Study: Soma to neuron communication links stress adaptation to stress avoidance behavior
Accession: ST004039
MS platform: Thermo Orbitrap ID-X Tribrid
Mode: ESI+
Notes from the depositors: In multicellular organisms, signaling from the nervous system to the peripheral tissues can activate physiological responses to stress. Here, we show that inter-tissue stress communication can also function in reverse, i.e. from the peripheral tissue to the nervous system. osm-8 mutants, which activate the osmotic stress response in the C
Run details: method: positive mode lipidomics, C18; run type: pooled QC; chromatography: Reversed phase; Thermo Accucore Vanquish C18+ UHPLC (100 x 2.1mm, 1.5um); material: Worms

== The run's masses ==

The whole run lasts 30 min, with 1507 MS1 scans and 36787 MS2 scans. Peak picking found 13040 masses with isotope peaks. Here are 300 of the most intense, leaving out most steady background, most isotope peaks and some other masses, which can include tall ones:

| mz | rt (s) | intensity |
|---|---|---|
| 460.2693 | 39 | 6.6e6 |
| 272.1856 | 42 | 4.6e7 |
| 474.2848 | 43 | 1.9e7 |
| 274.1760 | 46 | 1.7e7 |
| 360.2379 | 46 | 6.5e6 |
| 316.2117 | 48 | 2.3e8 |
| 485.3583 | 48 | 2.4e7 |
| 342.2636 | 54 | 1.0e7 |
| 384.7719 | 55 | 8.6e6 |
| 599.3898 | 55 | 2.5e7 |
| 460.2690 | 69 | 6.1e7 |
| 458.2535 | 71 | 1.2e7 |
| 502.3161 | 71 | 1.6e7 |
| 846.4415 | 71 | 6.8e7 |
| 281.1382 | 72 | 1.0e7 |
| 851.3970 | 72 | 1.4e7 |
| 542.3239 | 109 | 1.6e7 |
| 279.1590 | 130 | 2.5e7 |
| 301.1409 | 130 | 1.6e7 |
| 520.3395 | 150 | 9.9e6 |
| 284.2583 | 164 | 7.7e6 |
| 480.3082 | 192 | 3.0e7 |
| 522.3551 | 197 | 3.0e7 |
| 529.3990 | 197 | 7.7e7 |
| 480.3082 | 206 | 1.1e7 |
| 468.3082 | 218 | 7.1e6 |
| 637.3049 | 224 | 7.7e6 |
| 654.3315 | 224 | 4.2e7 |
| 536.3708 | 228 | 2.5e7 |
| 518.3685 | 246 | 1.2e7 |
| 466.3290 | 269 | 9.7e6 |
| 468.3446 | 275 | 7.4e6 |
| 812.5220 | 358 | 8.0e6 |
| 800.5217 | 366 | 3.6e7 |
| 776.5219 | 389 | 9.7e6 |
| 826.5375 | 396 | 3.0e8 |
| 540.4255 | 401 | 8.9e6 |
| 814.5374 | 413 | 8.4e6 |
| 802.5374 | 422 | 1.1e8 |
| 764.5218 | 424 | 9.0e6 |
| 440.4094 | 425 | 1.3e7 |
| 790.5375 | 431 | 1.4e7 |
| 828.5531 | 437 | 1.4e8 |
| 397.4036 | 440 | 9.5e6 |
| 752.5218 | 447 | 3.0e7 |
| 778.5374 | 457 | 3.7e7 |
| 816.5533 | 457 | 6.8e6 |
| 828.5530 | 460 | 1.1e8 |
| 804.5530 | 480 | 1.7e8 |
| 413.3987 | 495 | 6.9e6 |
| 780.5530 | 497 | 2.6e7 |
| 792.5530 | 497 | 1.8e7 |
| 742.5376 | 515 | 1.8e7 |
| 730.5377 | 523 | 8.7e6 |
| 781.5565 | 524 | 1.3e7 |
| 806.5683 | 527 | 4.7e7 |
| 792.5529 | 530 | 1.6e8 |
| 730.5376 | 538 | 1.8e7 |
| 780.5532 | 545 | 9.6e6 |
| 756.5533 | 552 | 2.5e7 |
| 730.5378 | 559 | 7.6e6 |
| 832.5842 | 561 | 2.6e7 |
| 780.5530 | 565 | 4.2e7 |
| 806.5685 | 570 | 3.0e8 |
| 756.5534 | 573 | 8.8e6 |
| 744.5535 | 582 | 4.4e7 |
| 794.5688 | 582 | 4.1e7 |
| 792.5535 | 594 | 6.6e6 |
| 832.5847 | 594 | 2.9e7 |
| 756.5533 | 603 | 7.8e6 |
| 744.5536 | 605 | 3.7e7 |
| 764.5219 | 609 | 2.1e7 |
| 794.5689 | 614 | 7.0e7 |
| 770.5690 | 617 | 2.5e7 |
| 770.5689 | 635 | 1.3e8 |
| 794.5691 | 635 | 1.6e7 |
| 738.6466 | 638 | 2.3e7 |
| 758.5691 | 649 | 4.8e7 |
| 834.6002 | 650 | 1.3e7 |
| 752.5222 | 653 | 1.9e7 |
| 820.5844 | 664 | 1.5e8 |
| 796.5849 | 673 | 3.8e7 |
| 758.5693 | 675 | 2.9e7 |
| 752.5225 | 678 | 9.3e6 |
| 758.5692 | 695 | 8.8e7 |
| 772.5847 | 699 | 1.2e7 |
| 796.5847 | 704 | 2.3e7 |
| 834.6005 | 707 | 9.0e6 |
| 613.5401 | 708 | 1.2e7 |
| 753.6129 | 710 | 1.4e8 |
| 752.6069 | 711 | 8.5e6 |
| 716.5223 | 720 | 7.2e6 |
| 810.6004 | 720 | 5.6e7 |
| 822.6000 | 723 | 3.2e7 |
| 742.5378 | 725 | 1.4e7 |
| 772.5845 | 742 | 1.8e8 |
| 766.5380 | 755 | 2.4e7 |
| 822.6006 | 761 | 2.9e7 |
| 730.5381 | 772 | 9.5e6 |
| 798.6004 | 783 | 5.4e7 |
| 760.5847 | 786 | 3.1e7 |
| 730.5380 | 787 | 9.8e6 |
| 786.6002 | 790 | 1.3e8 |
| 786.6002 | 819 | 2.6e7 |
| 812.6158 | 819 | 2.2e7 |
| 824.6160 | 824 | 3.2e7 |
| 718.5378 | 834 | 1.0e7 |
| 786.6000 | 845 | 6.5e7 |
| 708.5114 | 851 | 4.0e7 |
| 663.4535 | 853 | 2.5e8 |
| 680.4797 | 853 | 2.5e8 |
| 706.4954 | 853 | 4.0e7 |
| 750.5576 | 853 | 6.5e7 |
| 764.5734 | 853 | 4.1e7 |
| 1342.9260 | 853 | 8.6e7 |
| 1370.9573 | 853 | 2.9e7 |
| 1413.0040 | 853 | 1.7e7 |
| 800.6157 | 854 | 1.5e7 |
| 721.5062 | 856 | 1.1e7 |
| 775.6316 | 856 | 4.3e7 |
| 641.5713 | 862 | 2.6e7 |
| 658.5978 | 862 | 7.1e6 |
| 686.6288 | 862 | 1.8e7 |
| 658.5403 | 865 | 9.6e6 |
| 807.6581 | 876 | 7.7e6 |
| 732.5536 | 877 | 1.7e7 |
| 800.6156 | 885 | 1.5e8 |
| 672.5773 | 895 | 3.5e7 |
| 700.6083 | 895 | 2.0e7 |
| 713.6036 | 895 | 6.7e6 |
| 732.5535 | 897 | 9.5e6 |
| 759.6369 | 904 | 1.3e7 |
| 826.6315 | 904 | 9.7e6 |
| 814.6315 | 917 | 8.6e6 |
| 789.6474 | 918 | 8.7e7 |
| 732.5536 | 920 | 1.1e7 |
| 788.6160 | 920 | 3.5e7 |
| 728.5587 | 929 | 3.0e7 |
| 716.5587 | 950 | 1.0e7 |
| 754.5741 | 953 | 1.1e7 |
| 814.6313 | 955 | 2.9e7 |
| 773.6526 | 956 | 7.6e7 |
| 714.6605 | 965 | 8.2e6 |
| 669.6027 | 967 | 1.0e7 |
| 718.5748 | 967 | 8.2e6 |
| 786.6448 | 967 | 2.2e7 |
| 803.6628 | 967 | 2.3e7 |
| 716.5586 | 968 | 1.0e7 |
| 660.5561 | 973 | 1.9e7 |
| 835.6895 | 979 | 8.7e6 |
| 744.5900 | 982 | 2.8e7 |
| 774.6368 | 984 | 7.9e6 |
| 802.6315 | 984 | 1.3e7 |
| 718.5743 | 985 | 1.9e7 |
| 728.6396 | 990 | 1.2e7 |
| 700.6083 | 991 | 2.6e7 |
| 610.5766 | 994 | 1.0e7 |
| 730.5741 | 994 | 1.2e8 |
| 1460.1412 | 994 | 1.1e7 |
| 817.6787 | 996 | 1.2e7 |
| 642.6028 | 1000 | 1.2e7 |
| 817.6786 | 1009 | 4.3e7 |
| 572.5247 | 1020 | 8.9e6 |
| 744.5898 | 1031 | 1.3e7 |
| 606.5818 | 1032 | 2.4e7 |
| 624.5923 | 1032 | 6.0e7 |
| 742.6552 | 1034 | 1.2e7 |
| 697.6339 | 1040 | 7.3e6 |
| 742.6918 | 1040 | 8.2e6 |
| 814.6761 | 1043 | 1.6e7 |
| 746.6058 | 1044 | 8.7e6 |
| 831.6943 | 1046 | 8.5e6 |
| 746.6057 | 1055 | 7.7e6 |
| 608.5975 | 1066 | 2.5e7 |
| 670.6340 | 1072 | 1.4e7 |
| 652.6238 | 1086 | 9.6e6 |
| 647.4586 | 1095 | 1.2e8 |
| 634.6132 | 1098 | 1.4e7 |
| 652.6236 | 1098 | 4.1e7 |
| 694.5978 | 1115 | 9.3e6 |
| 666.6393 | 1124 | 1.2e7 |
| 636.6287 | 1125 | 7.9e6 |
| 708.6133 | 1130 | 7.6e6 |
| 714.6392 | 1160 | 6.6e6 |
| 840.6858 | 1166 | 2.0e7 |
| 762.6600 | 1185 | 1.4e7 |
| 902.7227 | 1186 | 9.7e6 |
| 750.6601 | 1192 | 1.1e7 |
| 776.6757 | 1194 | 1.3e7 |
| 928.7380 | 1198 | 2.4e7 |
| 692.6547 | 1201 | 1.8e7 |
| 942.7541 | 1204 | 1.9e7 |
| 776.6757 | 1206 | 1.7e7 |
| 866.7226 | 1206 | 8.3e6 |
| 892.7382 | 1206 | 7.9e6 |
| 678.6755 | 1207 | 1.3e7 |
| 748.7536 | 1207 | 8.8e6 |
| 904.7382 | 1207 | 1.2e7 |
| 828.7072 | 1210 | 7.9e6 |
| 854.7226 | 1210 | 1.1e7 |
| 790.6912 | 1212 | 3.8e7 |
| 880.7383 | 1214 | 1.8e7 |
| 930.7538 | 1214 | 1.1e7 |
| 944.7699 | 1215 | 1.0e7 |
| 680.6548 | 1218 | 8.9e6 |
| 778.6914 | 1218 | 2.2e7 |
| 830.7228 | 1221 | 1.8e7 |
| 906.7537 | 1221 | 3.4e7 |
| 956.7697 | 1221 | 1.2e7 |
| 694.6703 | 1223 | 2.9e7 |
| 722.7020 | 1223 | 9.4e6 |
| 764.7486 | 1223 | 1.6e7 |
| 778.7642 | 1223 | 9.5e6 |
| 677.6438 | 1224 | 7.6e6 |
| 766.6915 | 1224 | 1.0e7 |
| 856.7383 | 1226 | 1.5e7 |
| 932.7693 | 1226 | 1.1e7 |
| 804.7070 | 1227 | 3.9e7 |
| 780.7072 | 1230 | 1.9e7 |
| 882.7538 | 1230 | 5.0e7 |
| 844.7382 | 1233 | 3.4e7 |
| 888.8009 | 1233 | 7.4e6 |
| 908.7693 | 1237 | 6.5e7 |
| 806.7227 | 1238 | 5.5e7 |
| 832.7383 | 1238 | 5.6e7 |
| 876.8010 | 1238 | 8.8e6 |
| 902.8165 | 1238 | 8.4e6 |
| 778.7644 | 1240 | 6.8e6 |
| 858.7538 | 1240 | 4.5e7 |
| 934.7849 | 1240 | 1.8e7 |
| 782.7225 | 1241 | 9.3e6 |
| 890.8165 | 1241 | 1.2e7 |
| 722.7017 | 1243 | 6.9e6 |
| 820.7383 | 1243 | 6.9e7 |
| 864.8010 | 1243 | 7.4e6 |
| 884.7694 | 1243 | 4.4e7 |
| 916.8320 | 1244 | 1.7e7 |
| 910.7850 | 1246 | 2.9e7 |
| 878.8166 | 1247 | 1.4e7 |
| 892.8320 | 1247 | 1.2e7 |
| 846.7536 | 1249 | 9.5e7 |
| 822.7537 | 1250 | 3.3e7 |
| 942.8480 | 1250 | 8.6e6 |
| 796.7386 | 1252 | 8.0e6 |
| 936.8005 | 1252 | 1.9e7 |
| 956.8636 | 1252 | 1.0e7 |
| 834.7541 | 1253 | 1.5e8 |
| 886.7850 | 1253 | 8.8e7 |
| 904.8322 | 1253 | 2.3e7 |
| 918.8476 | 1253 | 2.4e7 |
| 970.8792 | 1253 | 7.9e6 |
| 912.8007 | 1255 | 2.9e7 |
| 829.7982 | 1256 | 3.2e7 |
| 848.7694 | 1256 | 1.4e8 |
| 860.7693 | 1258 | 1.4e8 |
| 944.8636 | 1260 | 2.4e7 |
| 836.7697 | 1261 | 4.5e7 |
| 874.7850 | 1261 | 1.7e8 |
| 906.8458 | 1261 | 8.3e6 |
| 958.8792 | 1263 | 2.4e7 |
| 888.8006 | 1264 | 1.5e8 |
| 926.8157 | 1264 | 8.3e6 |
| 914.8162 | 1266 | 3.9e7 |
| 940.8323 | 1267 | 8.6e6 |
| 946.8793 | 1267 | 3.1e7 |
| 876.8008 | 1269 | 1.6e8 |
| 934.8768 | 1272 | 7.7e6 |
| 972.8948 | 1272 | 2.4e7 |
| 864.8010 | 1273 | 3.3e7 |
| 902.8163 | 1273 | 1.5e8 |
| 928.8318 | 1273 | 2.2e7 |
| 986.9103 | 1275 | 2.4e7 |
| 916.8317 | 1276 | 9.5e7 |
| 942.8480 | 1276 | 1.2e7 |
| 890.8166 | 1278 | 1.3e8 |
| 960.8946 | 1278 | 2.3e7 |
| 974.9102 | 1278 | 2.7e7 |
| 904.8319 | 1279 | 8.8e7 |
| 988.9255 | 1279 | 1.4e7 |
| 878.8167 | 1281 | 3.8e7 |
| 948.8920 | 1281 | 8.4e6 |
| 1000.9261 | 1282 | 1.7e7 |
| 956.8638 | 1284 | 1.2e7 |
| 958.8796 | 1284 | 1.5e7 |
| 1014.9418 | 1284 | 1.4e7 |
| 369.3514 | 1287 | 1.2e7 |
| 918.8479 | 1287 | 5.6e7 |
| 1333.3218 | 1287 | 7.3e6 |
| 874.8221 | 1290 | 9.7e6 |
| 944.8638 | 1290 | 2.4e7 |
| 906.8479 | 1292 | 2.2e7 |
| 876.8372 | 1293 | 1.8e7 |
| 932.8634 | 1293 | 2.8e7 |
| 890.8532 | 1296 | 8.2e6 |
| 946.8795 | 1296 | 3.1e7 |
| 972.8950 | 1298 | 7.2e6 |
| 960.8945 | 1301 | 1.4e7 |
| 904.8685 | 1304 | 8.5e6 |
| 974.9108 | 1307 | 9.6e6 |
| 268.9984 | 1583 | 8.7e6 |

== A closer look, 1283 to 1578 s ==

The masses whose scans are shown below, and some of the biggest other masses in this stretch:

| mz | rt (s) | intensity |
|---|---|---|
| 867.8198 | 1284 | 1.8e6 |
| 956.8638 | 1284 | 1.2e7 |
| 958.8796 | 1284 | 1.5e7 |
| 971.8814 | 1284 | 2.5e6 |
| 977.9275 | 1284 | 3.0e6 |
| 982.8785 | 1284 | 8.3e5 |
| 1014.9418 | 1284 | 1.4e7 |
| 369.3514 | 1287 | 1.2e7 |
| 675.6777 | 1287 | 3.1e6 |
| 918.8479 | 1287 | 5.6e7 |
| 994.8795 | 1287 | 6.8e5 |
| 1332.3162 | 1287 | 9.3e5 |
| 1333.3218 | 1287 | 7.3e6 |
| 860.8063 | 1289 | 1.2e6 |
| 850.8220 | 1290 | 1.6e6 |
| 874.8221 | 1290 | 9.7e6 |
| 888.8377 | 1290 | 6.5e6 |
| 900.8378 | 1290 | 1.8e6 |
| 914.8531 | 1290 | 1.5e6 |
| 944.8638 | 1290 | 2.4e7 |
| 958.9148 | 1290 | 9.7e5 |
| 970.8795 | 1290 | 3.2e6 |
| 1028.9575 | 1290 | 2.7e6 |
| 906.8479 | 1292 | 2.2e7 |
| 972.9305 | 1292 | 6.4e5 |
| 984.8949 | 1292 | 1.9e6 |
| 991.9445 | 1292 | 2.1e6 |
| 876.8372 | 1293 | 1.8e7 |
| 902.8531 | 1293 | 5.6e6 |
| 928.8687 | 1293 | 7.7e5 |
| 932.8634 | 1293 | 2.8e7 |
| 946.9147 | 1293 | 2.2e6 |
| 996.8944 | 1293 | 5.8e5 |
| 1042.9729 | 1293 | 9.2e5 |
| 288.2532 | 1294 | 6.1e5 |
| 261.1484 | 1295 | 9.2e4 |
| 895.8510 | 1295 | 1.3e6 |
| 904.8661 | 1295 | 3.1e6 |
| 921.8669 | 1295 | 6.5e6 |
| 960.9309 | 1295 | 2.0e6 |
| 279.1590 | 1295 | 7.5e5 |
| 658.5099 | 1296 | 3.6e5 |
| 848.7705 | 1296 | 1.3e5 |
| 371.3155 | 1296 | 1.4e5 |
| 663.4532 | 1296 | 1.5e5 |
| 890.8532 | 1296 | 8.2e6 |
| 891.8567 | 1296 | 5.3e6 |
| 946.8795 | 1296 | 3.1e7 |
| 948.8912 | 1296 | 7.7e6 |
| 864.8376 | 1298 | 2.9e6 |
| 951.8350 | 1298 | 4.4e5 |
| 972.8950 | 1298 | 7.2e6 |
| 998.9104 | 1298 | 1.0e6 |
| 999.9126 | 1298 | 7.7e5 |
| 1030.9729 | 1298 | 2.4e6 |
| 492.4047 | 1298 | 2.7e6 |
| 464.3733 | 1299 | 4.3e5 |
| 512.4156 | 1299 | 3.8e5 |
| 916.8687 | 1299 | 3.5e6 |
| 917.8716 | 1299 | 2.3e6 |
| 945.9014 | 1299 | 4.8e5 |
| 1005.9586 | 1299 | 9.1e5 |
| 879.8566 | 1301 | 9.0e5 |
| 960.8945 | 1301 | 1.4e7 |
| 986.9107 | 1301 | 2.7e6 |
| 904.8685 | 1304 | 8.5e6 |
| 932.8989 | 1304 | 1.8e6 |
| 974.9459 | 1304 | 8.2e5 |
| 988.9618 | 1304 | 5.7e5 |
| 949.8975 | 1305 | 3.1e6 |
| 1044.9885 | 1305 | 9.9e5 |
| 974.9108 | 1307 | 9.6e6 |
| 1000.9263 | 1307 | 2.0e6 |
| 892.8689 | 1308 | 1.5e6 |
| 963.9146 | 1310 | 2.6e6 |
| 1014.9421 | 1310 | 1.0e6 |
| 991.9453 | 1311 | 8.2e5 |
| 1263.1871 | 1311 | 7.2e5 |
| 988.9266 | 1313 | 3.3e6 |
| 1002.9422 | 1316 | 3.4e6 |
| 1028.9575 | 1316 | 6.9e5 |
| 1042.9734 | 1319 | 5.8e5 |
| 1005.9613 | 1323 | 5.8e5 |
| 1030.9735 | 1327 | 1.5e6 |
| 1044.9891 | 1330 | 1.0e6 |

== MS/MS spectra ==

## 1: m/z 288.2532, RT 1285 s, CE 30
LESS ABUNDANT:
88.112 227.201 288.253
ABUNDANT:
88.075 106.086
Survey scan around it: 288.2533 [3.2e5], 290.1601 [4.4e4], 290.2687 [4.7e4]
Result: Lauryl diethanolamide, CCCCCCCCCCCC(=O)N(CCO)CCO or a close isomer (C16H33NO3, [M+H]+). Estimated probability 0.99.
Ranked candidates for C16H33NO3 [M+H]+: Lauryl diethanolamide, CCCCCCCCCCCC(=O)N(CCO)CCO (16%); other (84%)
Annotated peaks: 88.075: C4H10NO+; 88.112: C5H14N+; 106.086: C4H12NO2+ loss of C12H22O; 227.201: C14H27O2+ loss of C2H7NO; 288.253: C16H34NO3+ precursor

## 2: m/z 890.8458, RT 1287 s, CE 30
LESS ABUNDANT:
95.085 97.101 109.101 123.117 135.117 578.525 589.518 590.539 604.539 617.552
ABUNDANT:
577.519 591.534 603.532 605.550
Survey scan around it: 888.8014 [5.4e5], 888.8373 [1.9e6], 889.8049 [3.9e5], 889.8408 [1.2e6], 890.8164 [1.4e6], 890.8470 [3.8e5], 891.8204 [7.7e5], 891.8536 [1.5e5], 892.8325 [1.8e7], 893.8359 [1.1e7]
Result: Small ions: 135.117 C10H15+, 123.117 C9H15+, 109.101 C8H13+, 97.101 C7H13+, 95.085 C7H11+. The spectrum may be mixed.

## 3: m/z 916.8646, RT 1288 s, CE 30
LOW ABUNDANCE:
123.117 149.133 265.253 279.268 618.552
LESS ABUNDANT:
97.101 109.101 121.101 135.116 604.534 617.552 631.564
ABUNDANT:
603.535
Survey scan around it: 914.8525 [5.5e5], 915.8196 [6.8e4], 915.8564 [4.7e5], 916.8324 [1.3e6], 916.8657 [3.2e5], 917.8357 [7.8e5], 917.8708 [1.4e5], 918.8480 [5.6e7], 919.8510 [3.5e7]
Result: Likely formula C59H110O5 ([M+NH4]+, ion C59H114NO5+). Estimated probability 0.72. The spectrum may be mixed.
Annotated peaks: 97.101: C7H13+; 109.101: C8H13+; 121.101: C9H13+; 123.117: C9H15+; 135.116: C10H15+; 149.133: C11H17+; 279.268: C19H35O+; 603.535: C39H71O4+; 631.564: C41H75O4+

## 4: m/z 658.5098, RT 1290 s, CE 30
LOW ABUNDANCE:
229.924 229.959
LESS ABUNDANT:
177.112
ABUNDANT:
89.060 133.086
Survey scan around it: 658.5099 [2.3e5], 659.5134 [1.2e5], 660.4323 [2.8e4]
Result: Likely formula C33H68O11 ([M+NH4]+, ion C33H72NO11+). Estimated probability 0.84.
Ranked candidates for C33H68O11 [M+NH4]+: C13-Alcohol-10-ethoxylate, CCCCCCCCCCCCCOCCOCCOCCOCCOCCOCCOCCOCCOCCOCCO (22%); other (78%)
Annotated peaks: 89.060: C4H9O2+; 133.086: C6H13O3+; 177.112: C8H17O4+

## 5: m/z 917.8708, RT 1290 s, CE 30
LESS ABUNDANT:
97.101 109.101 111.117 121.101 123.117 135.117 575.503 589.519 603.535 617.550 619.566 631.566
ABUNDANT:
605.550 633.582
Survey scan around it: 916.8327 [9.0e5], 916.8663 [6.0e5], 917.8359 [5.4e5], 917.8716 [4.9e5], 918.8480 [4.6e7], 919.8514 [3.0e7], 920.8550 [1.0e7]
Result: Best ion formula, uncertain: C59H114NO5+. The spectrum may be mixed.

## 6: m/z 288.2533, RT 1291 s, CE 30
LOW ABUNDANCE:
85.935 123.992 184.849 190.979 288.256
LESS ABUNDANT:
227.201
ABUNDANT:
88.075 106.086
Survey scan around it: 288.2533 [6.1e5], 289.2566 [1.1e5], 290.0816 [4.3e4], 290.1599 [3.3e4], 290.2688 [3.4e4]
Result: Lauryl diethanolamide, CCCCCCCCCCCC(=O)N(CCO)CCO or a close isomer (C16H33NO3, [M+H]+). Estimated probability 0.98.
Ranked candidates for C16H33NO3 [M+H]+: Lauryl diethanolamide, CCCCCCCCCCCC(=O)N(CCO)CCO (16%); other (84%)
Annotated peaks: 88.075: C4H10NO+; 106.086: C4H12NO2+ loss of C12H22O; 227.201: C14H27O2+ loss of C2H7NO; 288.256: C16H34NO3+ precursor

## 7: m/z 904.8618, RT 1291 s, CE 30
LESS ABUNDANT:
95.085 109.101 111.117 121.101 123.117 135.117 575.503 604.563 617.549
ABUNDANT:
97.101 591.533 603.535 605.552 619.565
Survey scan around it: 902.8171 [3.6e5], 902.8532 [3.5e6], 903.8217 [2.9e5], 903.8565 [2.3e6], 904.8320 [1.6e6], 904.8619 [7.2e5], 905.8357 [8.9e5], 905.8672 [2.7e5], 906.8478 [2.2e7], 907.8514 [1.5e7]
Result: Best ion formula, uncertain: C58H112NO5+. What was isolated is the M+2 isotope of that ion. Estimated probability 0.67. The spectrum may be mixed.

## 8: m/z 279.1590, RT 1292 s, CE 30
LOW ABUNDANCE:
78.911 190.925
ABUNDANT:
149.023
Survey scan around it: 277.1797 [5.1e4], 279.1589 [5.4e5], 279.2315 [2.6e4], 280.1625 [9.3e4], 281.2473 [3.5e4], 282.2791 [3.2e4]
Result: The ion is C16H23O4+. Estimated probability 1.00. Likely class: Benzene and substituted derivatives.
Ranked candidates for C16H22O4 [M+H]+: Dibutyl phthalate, CCCCOC(=O)c1ccccc1C(=O)OCCCC (25%); Diisobutyl phthalate, CC(C)COC(=O)c1ccccc1C(=O)OCC(C)C (5%); Octyl hydrogen phthalate, CCCCCCCCOC(=O)c1ccccc1C(=O)O (4%); other (66%)
Annotated peaks: 149.023: C8H5O3+ loss of C8H18O

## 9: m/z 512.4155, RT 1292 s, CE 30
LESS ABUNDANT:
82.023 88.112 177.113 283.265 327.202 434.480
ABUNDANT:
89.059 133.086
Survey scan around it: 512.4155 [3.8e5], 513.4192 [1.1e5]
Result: Likely formula C26H54O8 ([M+NH4]+, ion C26H58NO8+). Estimated probability 0.95.
Annotated peaks: 89.059: C4H9O2+; 133.086: C6H13O3+

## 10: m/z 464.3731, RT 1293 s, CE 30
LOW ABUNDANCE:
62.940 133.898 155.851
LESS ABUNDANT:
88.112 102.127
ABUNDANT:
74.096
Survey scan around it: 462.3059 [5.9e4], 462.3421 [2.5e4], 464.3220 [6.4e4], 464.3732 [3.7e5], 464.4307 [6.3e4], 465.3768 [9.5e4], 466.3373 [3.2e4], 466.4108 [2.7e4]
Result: The ion is C28H50NO4+. Estimated probability 0.98.
Annotated peaks: 74.096: C4H12N+; 88.112: C5H14N+; 102.127: C6H16N+

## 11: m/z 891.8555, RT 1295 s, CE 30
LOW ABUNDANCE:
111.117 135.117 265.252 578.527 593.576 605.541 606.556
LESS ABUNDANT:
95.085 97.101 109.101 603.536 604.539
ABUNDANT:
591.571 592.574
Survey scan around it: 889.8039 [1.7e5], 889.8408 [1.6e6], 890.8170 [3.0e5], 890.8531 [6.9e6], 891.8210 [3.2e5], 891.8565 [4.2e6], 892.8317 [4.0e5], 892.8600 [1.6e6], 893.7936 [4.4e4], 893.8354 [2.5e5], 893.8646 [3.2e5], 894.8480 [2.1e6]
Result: The ion is C57H112NO5+. What was isolated is the M+1 isotope of that ion.

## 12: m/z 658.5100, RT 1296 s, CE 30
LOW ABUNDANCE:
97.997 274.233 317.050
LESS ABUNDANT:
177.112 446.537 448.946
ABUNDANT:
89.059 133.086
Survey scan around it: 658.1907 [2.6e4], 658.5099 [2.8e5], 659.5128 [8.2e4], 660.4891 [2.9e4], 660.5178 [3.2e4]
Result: Likely formula C33H68O11 ([M+NH4]+, ion C33H72NO11+). Estimated probability 0.76. Likely class: Organooxygen compounds.
Ranked candidates for C33H68O11 [M+NH4]+: C13-Alcohol-10-ethoxylate, CCCCCCCCCCCCCOCCOCCOCCOCCOCCOCCOCCOCCOCCOCCO (23%); CCCCCCCCCCCC(C)OCCOCCOCCOCCOCCOCCOCCOCCOCCOCCO (20%); CC(C)CCCCCCCCCCOCCOCCOCCOCCOCCOCCOCCOCCOCCOCCO (5%); other (52%)
Annotated peaks: 89.059: C4H9O2+; 133.086: C6H13O3+; 177.112: C8H17O4+

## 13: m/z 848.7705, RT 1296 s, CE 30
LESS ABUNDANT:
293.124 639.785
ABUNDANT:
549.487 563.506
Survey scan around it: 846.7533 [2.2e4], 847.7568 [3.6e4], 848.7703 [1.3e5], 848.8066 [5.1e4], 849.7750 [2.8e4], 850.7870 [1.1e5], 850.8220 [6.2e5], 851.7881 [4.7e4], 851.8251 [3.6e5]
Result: Best ion formula, uncertain: C53H102NO6+.

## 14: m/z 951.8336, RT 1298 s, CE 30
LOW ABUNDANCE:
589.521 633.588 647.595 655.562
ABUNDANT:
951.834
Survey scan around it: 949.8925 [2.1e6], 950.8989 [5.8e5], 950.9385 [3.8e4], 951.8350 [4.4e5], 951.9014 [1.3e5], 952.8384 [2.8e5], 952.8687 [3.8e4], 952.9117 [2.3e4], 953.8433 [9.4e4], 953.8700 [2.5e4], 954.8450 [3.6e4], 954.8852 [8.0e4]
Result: Best ion formula, uncertain: C60H112NaO6+.
Annotated peaks: 655.562: C41H76NaO4+; 951.834: C60H112NaO6+ precursor

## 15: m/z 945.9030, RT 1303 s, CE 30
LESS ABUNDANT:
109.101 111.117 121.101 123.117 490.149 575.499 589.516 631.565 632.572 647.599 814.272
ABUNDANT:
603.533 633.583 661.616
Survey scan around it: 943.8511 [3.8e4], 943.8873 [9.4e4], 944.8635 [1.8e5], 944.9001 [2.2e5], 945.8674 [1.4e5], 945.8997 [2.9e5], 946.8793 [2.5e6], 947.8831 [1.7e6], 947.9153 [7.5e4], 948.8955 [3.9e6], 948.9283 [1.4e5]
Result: Best ion formula, uncertain: C61H118NO5+. What was isolated is the M+1 isotope of that ion.

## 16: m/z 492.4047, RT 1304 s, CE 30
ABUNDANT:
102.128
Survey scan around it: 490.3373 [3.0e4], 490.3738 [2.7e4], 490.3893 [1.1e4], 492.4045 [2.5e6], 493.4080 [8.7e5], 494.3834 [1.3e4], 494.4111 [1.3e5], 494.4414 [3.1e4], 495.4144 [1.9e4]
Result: Best ion formula, uncertain: C30H54NO4+. Estimated probability 0.72.
Annotated peaks: 102.128: C6H16N+

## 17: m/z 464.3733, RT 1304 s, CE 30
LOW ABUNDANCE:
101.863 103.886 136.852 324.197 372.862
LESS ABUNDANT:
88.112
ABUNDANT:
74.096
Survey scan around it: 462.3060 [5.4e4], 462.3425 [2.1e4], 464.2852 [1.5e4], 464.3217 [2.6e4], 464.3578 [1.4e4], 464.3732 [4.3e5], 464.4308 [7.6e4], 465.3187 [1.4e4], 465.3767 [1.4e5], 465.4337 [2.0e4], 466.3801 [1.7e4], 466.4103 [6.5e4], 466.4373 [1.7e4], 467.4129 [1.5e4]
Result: Best ion formula, uncertain: C28H50NO4+. Estimated probability 0.82.
Annotated peaks: 74.096: C4H12N+; 88.112: C5H14N+

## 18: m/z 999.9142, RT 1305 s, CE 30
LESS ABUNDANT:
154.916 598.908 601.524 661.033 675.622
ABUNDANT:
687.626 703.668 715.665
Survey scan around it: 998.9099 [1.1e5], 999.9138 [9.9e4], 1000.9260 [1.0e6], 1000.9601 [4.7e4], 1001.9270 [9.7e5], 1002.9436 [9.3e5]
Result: The ion is C64H120NO6+. What was isolated is the M+1 isotope of that ion.

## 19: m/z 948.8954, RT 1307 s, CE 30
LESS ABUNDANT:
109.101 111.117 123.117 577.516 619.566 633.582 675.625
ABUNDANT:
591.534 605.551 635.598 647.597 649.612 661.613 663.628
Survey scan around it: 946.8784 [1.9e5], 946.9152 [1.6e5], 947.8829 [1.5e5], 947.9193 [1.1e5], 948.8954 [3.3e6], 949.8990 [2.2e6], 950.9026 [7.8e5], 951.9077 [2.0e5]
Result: Lipid: TG 57:1 (C60H114O6, [M+NH4]+). Only the total of carbons and double bonds is known.
Annotated peaks: 109.101: C8H13+; 111.117: C8H15+; 123.117: C9H15+; 591.534: C38H71O4+; 605.551: C39H73O4+; 619.566: C40H75O4+; 647.597: C42H79O4+; 649.612: C42H81O4+; 661.613: C43H81O4+; 663.628: C43H83O4+; 675.625: C44H83O4+

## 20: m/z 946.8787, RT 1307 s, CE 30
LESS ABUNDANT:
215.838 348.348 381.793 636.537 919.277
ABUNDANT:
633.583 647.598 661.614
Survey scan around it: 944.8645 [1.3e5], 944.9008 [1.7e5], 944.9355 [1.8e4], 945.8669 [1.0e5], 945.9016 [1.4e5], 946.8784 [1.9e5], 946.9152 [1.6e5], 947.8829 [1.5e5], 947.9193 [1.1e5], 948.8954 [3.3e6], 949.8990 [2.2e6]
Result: The ion is C60H116NO6+.

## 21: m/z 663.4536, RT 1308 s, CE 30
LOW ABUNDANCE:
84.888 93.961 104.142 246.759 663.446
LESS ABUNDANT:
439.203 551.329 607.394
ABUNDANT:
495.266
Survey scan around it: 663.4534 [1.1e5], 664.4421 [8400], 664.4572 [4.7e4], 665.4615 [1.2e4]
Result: [M+H]+ of C42H63O4P, probably Tris(2,4-di-tert-butylphenyl)phosphate, CC(C)(C)c1ccc(OP(=O)(Oc2ccc(C(C)(C)C)cc2C(C)(C)C)Oc2ccc(C(C)(C)C)cc2C(C)(C)C)c(C(C)(C)C)c1. Estimated probability 0.79.
Ranked candidates for C42H63O4P [M+H]+: Tris(2,4-di-tert-butylphenyl)phosphate, CC(C)(C)c1ccc(OP(=O)(Oc2ccc(C(C)(C)C)cc2C(C)(C)C)Oc2ccc(C(C)(C)C)cc2C(C)(C)C)c(C(C)(C)C)c1 (79%); tris(3,5-ditert-butylphenyl) phosphate, CC(C)(C)c1cc(OP(=O)(Oc2cc(C(C)(C)C)cc(C(C)(C)C)c2)Oc2cc(C(C)(C)C)cc(C(C)(C)C)c2)cc(C(C)(C)C)c1 (4%); other (17%)
Annotated peaks: 439.203: C26H32O4P+; 495.266: C30H40O4P+ loss of C12H24; 551.329: C34H48O4P+ loss of C8H16; 663.446: C42H64O4P+ precursor

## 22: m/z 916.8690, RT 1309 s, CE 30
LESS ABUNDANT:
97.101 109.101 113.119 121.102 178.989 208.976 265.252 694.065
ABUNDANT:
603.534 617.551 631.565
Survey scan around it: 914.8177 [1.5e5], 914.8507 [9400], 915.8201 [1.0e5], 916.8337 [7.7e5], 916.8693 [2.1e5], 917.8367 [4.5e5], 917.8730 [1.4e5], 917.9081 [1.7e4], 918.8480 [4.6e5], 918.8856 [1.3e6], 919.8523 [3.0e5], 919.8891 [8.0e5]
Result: Likely formula C59H110O5 ([M+NH4]+, ion C59H114NO5+). Estimated probability 0.71. The spectrum may be mixed.
Annotated peaks: 97.101: C7H13+; 109.101: C8H13+; 265.252: C18H33O+; 603.534: C39H71O4+; 631.565: C41H75O4+

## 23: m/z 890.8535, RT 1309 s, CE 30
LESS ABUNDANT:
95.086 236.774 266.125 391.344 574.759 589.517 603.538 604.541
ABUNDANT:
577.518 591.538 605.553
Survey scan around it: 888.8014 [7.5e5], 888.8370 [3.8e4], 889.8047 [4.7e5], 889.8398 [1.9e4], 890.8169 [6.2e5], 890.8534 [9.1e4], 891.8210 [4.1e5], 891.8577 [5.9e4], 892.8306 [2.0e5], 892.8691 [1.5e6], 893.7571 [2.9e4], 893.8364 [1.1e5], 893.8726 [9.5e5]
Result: Best ion formula, uncertain: C57H112NO5+. The spectrum may be mixed.

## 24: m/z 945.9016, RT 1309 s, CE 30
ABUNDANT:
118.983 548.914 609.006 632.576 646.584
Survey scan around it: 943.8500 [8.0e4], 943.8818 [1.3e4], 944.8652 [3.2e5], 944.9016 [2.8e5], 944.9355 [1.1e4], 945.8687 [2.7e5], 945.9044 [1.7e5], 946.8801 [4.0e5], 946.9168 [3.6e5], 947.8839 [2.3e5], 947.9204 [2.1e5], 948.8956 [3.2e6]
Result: Best ion formula, uncertain: C61H118NO5+. What was isolated is the M+1 isotope of that ion. The spectrum may be mixed.

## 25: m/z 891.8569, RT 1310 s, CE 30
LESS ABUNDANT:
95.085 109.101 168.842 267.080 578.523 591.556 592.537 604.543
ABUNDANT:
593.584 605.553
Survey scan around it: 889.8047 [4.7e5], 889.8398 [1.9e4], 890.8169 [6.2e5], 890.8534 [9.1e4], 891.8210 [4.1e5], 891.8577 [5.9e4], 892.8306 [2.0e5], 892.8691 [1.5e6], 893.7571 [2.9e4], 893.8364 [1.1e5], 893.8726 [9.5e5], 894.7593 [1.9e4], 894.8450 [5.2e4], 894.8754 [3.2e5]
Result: Best ion formula, uncertain: C57H112NO5+. What was isolated is the M+1 isotope of that ion. The spectrum may be mixed.

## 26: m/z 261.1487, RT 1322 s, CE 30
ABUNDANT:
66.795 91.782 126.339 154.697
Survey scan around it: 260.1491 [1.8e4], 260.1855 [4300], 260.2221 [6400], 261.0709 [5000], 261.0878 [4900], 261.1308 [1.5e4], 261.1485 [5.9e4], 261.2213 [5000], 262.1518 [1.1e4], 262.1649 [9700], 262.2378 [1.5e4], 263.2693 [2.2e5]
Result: Best ion formula, uncertain: C16H21O3+. Another ion of the same compound would help confirm this. Some main peaks are unassigned, so the spectrum may be mixed.

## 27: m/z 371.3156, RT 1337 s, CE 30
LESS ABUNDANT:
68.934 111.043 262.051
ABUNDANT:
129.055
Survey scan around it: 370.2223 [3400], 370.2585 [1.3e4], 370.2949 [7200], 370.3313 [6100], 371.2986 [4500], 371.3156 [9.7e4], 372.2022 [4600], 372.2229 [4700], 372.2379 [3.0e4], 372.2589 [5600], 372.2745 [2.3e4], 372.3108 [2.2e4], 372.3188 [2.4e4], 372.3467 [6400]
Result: Best ion formula, uncertain: C22H43O4+. Estimated probability 0.79.
Annotated peaks: 111.043: C6H7O2+; 129.055: C6H9O3+

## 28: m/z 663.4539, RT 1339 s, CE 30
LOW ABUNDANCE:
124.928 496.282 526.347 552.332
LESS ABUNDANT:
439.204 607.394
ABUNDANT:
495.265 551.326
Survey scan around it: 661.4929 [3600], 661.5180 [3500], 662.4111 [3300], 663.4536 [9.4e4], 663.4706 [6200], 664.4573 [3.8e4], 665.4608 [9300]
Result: [M+H]+ of C42H63O4P, probably Tris(2,4-di-tert-butylphenyl)phosphate, CC(C)(C)c1ccc(OP(=O)(Oc2ccc(C(C)(C)C)cc2C(C)(C)C)Oc2ccc(C(C)(C)C)cc2C(C)(C)C)c(C(C)(C)C)c1.

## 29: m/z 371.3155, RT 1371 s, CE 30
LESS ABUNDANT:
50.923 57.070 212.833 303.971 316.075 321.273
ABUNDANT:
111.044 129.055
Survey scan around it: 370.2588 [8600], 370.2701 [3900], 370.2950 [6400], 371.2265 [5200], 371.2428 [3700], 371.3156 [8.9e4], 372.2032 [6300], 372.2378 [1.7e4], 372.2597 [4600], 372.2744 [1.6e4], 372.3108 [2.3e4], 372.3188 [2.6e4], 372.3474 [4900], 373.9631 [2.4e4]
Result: The ion is C22H43O4+. Estimated probability 0.93.
Annotated peaks: 57.070: C4H9+; 111.044: C6H7O2+; 129.055: C6H9O3+

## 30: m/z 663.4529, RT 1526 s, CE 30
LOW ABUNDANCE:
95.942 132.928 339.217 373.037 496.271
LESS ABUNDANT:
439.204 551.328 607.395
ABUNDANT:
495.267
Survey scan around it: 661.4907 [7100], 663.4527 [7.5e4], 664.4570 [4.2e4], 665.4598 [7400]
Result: [M+H]+ of C42H63O4P, probably Tris(2,4-di-tert-butylphenyl)phosphate, CC(C)(C)c1ccc(OP(=O)(Oc2ccc(C(C)(C)C)cc2C(C)(C)C)Oc2ccc(C(C)(C)C)cc2C(C)(C)C)c(C(C)(C)C)c1.

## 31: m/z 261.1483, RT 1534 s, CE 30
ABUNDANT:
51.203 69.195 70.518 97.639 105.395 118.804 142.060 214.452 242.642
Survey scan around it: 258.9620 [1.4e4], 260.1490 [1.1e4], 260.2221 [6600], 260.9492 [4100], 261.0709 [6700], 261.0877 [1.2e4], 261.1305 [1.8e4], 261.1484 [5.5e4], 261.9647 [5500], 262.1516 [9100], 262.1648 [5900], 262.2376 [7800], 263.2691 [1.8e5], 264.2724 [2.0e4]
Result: The ion is C16H21O3+. Another ion of the same compound would help confirm this. Some main peaks are unassigned, so the spectrum may be mixed.

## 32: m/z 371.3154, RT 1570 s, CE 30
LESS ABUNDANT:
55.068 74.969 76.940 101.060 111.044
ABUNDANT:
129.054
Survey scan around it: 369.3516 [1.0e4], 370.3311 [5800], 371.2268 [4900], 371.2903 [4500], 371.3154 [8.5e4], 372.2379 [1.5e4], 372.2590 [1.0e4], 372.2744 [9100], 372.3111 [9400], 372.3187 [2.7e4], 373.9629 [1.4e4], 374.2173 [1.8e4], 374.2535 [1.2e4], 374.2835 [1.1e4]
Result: Tentatively Dioctyl adipate, CCCCCCCCOC(=O)CCCCC(=O)OCCCCCCCC or a related isomer (C22H42O4, [M+H]+). Estimated probability 0.51.
Annotated peaks: 101.060: C5H9O2+; 111.044: C6H7O2+; 129.054: C6H9O3+

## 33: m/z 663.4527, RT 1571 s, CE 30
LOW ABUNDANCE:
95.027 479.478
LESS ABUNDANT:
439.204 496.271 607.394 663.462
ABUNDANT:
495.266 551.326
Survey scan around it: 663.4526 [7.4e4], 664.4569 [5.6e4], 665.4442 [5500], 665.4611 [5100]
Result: [M+H]+ of C42H63O4P, probably Tris(2,4-di-tert-butylphenyl)phosphate, CC(C)(C)c1ccc(OP(=O)(Oc2ccc(C(C)(C)C)cc2C(C)(C)C)Oc2ccc(C(C)(C)C)cc2C(C)(C)C)c(C(C)(C)C)c1.

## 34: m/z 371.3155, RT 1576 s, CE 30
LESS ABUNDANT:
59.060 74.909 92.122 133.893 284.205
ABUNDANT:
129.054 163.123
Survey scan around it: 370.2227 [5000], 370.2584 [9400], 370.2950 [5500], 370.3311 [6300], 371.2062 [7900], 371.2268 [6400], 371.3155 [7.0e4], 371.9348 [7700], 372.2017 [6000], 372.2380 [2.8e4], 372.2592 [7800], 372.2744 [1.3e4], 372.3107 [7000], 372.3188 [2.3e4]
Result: The ion is C22H43O4+. A better scan would help confirm this. Some main peaks are unassigned, so the spectrum may be mixed.

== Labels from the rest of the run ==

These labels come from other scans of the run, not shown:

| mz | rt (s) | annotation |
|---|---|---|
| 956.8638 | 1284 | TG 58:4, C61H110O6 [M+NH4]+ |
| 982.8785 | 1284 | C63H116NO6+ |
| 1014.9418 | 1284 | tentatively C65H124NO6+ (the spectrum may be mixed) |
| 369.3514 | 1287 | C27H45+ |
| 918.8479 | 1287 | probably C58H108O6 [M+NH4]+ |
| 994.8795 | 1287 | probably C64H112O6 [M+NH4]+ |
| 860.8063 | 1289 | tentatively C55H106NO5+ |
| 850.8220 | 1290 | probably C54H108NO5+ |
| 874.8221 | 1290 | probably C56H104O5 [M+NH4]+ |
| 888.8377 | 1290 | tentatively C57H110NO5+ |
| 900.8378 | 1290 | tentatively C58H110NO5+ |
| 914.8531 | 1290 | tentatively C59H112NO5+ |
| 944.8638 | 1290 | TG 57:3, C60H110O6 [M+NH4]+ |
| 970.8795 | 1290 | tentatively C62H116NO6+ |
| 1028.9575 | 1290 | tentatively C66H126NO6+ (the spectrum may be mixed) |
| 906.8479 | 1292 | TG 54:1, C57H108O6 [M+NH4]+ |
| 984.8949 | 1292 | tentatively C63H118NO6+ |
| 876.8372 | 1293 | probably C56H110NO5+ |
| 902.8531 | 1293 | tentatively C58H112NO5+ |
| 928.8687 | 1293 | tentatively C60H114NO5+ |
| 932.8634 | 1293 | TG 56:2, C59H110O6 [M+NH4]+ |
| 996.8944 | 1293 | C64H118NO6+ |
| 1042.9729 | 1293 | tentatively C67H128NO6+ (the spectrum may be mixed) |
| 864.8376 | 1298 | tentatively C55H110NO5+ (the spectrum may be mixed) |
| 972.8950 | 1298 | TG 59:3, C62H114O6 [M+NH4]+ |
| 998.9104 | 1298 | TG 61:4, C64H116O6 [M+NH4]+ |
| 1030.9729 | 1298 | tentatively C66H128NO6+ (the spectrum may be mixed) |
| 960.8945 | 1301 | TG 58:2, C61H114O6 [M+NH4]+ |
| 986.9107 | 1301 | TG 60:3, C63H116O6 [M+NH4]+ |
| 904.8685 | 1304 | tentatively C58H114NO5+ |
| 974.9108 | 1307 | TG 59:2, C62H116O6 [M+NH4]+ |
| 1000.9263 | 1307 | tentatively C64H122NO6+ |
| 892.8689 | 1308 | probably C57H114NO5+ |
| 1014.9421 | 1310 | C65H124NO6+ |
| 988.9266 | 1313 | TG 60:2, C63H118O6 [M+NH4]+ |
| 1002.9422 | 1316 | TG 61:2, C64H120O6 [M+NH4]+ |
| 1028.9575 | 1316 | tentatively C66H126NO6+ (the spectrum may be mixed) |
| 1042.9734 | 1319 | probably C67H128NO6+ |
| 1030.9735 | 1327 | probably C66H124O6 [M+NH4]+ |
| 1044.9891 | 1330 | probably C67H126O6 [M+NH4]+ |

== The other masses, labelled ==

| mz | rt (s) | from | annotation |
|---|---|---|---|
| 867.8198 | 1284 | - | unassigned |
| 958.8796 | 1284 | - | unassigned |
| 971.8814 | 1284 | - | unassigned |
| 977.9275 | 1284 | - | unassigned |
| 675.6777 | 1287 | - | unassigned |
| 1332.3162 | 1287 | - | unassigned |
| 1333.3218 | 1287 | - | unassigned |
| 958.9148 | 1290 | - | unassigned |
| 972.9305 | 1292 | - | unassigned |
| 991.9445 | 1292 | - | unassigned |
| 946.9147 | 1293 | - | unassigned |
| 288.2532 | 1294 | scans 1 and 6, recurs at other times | Lauryl diethanolamide or an isomer, C16H33NO3 [M+H]+, usually a lab contaminant (perhaps background, or a peak's tail) |
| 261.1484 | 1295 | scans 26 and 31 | tentatively C16H21O3+ (the spectrum may be mixed) |
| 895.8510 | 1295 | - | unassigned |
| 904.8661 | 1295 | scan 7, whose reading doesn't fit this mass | unassigned |
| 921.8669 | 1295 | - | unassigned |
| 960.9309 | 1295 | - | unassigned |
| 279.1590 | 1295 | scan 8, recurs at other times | C16H23O4+ (perhaps background, or a peak's tail) |
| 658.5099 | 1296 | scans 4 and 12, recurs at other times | probably C33H68O11 [M+NH4]+ (perhaps background, or a peak's tail) |
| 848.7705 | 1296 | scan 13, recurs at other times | tentatively C53H102NO6+ (perhaps background, or a peak's tail) |
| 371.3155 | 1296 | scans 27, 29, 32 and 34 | tentatively Dioctyl adipate or an isomer, C22H42O4 [M+H]+, usually a lab contaminant |
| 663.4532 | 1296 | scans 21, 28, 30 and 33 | likely Tris(2,4-di-tert-butylphenyl)phosphate, C42H63O4P [M+H]+, usually a lab contaminant |
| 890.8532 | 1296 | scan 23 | tentatively C57H112NO5+ (the spectrum may be mixed) |
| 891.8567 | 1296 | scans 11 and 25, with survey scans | probably an isotope peak of 890.8532 |
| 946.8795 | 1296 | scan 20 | probably C60H116NO6+ |
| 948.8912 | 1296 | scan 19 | TG 57:1, C60H114O6 [M+NH4]+ |
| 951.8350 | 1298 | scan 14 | tentatively C60H112NaO6+ |
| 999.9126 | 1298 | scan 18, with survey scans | probably an isotope peak of 998.9104 |
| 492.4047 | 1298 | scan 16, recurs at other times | tentatively C30H54NO4+ (perhaps background, or a peak's tail) |
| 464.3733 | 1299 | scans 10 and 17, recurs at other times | C28H50NO4+ (perhaps background, or a peak's tail) |
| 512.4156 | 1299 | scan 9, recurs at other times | probably C26H54O8 [M+NH4]+ (perhaps background, or a peak's tail) |
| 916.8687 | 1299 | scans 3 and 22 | probably C59H110O5 [M+NH4]+ (the spectrum may be mixed) |
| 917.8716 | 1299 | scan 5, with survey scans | probably an isotope peak of 916.8687 |
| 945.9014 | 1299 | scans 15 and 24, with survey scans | probably an isotope peak of 944.8997 |
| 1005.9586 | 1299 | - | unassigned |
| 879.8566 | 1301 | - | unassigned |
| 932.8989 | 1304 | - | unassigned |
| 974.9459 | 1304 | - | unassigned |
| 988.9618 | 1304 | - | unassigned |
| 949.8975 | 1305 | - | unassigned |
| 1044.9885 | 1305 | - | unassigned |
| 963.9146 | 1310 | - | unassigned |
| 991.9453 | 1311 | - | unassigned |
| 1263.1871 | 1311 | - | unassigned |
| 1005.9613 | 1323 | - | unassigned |